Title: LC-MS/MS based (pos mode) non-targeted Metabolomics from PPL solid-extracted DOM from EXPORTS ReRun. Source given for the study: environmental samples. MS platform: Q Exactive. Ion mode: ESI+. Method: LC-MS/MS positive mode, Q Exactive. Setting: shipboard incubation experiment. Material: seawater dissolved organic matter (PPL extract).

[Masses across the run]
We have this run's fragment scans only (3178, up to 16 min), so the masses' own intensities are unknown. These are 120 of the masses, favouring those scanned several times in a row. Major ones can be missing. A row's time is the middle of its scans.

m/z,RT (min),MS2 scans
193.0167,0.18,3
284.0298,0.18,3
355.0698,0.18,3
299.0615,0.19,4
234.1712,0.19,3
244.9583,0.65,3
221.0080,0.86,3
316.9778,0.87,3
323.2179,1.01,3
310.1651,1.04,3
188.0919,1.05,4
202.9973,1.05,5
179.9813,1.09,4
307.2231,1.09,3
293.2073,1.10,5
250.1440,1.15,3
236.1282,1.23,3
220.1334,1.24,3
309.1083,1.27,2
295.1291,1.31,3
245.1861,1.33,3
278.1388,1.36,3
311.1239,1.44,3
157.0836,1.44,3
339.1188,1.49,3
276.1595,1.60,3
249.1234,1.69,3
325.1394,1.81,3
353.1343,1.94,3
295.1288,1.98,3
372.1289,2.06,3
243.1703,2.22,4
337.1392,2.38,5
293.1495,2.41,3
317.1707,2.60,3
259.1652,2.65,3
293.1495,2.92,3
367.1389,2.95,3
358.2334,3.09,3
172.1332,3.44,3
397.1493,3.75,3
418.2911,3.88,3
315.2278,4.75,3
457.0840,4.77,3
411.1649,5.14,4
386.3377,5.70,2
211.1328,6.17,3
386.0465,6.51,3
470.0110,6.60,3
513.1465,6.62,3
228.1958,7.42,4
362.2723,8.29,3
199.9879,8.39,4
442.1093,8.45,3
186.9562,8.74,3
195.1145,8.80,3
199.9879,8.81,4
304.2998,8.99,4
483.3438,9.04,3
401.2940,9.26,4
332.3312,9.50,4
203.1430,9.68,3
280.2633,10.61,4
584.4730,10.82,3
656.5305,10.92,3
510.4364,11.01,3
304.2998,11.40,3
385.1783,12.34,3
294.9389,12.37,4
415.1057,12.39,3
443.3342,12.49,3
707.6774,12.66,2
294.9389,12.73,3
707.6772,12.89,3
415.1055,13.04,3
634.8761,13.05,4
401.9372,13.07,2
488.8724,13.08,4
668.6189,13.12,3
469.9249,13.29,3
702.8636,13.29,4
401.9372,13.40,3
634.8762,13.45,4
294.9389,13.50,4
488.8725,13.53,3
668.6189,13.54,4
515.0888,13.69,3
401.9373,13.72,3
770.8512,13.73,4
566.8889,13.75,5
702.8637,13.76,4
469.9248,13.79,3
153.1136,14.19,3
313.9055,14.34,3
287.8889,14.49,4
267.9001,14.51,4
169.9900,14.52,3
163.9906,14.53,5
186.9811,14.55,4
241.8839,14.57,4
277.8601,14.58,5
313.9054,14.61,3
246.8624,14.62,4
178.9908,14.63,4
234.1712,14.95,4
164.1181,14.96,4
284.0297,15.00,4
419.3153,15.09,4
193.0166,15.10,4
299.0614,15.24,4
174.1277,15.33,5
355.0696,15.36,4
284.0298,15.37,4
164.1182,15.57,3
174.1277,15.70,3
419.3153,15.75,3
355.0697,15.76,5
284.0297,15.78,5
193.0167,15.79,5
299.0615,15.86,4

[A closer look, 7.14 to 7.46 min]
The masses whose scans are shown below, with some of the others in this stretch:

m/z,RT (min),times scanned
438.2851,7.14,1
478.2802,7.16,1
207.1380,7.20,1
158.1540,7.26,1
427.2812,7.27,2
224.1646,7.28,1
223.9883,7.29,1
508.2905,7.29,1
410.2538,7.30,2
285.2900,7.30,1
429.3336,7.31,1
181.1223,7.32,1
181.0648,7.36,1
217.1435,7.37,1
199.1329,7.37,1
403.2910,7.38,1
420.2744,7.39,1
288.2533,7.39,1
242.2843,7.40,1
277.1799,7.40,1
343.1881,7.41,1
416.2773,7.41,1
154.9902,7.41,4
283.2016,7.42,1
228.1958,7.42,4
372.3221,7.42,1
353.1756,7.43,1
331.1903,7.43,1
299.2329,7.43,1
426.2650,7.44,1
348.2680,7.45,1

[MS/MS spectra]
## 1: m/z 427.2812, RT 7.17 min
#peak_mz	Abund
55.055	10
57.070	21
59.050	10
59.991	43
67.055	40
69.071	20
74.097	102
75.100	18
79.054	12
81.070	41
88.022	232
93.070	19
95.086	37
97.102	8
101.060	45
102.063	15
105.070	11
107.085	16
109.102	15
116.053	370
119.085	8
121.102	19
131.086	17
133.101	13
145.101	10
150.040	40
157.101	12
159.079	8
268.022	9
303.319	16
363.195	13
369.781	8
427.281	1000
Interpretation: Small ions: 101.060 C5H9O2+, 95.086 C7H11+, 81.070 C6H9+, 74.097 C4H12N+, 67.055 C5H7+.

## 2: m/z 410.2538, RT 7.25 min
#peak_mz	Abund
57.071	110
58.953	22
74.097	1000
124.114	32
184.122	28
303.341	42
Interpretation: Ion formula probably C22H36NO6+. This scan alone may not settle the call. Confidence 0.84.
Possible structures for C22H35NO6 [M+H]+ (probability):
- 0.06 CCCN(C)C(=O)C(Cc1cc(OCC(C)C)c(O)c(OCC(C)C)c1)OC=O
- 0.04 CCCCNC(=O)C1OC2OC3(CCCCC3)OC2C2OC3(CCCCC3)OC12
- 0.90 other

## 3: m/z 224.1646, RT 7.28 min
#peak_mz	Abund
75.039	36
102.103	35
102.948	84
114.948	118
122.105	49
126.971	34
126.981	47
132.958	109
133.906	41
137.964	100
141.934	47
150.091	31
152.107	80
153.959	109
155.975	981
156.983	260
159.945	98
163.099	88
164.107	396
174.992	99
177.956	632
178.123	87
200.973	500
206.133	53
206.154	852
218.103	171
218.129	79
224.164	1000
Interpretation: Precursor loses H2O to 206.154. Likely formula C13H21NO2 ([M+H]+, ion C13H22NO2+). Some main peaks are unassigned, so the spectrum may be mixed.

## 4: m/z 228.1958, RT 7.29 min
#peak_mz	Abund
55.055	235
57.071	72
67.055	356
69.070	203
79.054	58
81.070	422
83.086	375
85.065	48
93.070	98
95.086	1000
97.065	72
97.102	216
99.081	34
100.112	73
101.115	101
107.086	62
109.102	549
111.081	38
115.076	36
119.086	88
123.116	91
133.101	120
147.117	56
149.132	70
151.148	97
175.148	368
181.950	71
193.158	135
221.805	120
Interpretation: The ion is C13H26NO2+. Confidence 1.00.

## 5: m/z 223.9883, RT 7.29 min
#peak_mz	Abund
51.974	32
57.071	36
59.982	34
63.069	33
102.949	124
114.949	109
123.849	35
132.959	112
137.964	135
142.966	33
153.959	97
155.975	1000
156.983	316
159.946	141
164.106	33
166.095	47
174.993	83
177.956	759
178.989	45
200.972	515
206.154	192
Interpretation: Likely inorganic or metal-containing ion. Confidence 0.80.

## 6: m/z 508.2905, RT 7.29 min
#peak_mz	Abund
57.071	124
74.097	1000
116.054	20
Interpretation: Fragment formulas: 74.097 C4H12N+, 57.071 C4H9+. Ion formula probably C27H42NO8+. Confidence 0.65.

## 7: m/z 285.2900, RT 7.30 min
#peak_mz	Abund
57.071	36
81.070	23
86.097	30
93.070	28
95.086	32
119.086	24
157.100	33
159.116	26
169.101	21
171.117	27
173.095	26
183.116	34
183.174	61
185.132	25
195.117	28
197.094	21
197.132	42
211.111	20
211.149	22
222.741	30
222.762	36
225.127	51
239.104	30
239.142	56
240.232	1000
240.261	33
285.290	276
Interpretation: Precursor loses C2H7N to 240.232. Likely formula C17H36N2O ([M+H]+, ion C17H37N2O+). This scan alone may not settle the call. Confidence 0.83.
Possible structures for C17H36N2O [M+H]+ (probability):
- 0.15 N-[3-(Dimethylamino)propyl]dodecanamide, CCCCCCCCCCCC(=O)NCCCN(C)C
- 0.85 other

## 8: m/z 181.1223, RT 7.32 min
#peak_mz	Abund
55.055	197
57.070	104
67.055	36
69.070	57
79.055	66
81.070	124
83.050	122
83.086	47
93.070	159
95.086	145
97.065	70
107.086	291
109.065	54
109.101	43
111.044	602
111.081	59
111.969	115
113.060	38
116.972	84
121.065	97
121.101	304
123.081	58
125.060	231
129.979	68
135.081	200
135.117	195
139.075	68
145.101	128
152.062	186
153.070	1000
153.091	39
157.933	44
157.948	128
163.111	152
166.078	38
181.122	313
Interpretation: Precursor loses CH2O2 to 135.117, C2H6O to 135.081, C4H8 to 125.060, C2H4O2 to 121.101. Likely formula C11H16O2 ([M+H]+, ion C11H17O2+). Confidence 0.74.

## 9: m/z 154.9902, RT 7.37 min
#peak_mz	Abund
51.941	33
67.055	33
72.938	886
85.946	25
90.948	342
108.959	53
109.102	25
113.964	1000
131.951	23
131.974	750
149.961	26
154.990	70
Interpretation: Likely inorganic or metal-containing ion. Confidence 0.80.

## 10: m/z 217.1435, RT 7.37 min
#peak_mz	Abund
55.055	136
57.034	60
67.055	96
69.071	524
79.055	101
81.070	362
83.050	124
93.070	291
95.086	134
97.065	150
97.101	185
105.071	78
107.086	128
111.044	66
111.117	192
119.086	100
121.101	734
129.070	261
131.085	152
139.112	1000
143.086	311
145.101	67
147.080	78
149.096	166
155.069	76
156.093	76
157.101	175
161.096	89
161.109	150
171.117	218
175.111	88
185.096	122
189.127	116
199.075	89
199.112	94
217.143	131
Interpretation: Level 3: C11H20O4 | [M+H]+ | 10-Methoxy-10-oxodecanoic acid or isomer | COC(=O)CCCCCCCCC(=O)O. Compound class: Organic acids and derivatives > Hydroxy acids and derivatives.

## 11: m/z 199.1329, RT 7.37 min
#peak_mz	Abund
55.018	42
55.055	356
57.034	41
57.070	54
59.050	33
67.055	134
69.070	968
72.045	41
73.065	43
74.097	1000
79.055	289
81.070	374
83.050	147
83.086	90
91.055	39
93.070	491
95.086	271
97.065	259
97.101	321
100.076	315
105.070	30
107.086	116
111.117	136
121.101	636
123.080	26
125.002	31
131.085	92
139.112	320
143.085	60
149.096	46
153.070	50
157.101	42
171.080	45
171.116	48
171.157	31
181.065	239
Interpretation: Precursor loses C2H4O2 to 139.112. The ion is C11H19O3+. Confidence 1.00.
Possible structures for C11H20O4 [M+H-H2O]+ (probability):
- 0.10 10-Methoxy-10-oxodecanoic acid, COC(=O)CCCCCCCCC(=O)O
- 0.90 other

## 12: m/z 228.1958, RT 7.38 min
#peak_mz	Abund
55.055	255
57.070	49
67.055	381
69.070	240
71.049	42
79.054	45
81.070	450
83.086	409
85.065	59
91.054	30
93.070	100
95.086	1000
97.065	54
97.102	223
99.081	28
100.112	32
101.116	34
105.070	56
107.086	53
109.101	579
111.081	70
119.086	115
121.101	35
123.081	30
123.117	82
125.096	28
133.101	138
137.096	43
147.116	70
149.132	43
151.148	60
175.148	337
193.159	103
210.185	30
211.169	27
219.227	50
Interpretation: The ion is C13H26NO2+. Confidence 1.00. Class: Fatty Acyls.

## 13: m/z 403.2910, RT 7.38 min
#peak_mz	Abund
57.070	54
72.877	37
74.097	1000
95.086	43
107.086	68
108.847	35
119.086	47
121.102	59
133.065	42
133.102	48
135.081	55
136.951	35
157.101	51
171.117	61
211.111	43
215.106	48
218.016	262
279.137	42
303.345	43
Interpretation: Small ions: 171.117 C13H15+, 135.081 C9H11O+, 121.102 C9H13+, 107.086 C8H11+, 74.097 C4H12N+. Ranked ion formulas (unconfirmed): C19H39N4O5+, score 0.17.

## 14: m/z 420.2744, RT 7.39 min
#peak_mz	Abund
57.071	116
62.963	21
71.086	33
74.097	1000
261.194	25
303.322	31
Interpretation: Small ions: 74.097 C4H12N+. Ranked ion formulas (unconfirmed): C24H38NO5+, score 0.59.

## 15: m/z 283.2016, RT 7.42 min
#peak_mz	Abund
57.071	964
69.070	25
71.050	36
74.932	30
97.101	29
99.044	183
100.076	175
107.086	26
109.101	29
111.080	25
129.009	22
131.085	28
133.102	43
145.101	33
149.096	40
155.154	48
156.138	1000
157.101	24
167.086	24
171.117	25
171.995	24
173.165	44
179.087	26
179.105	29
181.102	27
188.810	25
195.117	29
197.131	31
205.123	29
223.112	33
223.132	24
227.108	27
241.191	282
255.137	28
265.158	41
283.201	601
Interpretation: Precursor loses C2H2O to 241.191. Likely formula C15H26N2O3 ([M+H]+, ion C15H27N2O3+). Confidence 0.71.

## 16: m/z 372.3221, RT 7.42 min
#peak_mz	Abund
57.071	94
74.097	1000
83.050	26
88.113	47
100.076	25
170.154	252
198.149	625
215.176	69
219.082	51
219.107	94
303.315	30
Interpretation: Small ions: 170.154 C10H20NO+, 74.097 C4H12N+. Ranked ion formulas (unconfirmed): C20H42N3O3+, score 0.85. Top candidate: [M+H]+ of C20H41N3O3.

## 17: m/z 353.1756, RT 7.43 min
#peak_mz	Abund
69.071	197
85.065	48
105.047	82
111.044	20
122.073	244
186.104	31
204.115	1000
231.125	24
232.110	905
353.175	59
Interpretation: Likely formula C16H30Cl2N2O2 ([M+H]+, ion C16H31Cl2N2O2+). Confidence 0.88.
Possible structures for C16H30Cl2N2O2 [M+H]+ (probability):
- 0.14 O=C(CCCCC(=O)NCCCCCCl)NCCCCCCl (in silico)
- 0.86 other

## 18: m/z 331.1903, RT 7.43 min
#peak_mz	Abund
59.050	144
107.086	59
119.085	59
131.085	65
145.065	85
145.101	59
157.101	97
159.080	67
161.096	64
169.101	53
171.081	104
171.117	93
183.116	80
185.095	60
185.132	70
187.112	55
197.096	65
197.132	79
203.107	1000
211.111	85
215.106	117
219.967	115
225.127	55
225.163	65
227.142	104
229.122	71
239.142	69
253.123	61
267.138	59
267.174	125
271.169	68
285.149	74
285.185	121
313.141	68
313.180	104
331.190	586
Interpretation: Precursor loses H2O to 313.180, CH2O2 to 285.185. [M+H]+ of C20H26O4; probably 15-Hydroxy-7-oxodehydroabietic acid, CC(C)(O)c1ccc2c(c1)C(=O)CC1C(C)(C(=O)O)CCCC21C or a near isomer. Confidence 0.81.
Possible structures for C20H26O4 [M+H]+ (probability):
- 0.50 15-Hydroxy-7-oxodehydroabietic acid, CC(C)(O)c1ccc2c(c1)C(=O)CC1C(C)(C(=O)O)CCCC21C
- 0.50 other

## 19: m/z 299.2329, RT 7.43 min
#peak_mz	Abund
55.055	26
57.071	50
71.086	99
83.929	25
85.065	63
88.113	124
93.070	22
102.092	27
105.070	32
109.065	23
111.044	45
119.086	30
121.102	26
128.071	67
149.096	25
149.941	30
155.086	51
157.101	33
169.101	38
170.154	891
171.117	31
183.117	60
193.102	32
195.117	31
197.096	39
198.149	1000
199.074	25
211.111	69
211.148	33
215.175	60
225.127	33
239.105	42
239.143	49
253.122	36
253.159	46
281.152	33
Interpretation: Likely formula C16H30N2O3 ([M+H]+, ion C16H31N2O3+). Confidence 0.71.

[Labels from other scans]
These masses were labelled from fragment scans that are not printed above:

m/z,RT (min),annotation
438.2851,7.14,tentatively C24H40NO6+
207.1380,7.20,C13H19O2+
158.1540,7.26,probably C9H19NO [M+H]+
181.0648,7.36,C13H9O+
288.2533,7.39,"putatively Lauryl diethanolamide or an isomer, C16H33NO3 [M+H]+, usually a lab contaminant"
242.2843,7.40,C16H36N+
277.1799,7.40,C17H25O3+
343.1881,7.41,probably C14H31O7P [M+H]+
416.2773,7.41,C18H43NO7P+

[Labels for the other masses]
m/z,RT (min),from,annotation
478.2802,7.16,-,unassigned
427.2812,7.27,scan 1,unassigned
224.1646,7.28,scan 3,probably C13H21NO2 [M+H]+ (the spectrum may be mixed)
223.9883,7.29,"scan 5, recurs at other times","probably an inorganic or metal-containing ion (perhaps background, or a peak's tail)"
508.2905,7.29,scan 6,tentatively C27H42NO8+
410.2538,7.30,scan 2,tentatively C22H36NO6+
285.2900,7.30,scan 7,probably C17H36N2O [M+H]+
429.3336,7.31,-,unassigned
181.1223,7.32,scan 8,probably C11H16O2 [M+H]+
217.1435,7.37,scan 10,"tentatively 10-Methoxy-10-oxodecanoic acid or an isomer, C11H20O4 [M+H]+, usually a lab contaminant"
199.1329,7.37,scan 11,C11H19O3+
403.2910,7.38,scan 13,unassigned
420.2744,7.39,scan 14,unassigned
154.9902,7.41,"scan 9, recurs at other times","probably an inorganic or metal-containing ion (perhaps background, or a peak's tail)"
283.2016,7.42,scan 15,probably C15H26N2O3 [M+H]+
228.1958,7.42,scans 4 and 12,C13H26NO2+
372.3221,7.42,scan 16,unassigned
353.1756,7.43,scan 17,probably C16H30Cl2N2O2 [M+H]+
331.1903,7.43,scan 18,"likely 15-Hydroxy-7-oxodehydroabietic acid or an isomer, C20H26O4 [M+H]+"
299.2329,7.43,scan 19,probably C16H30N2O3 [M+H]+
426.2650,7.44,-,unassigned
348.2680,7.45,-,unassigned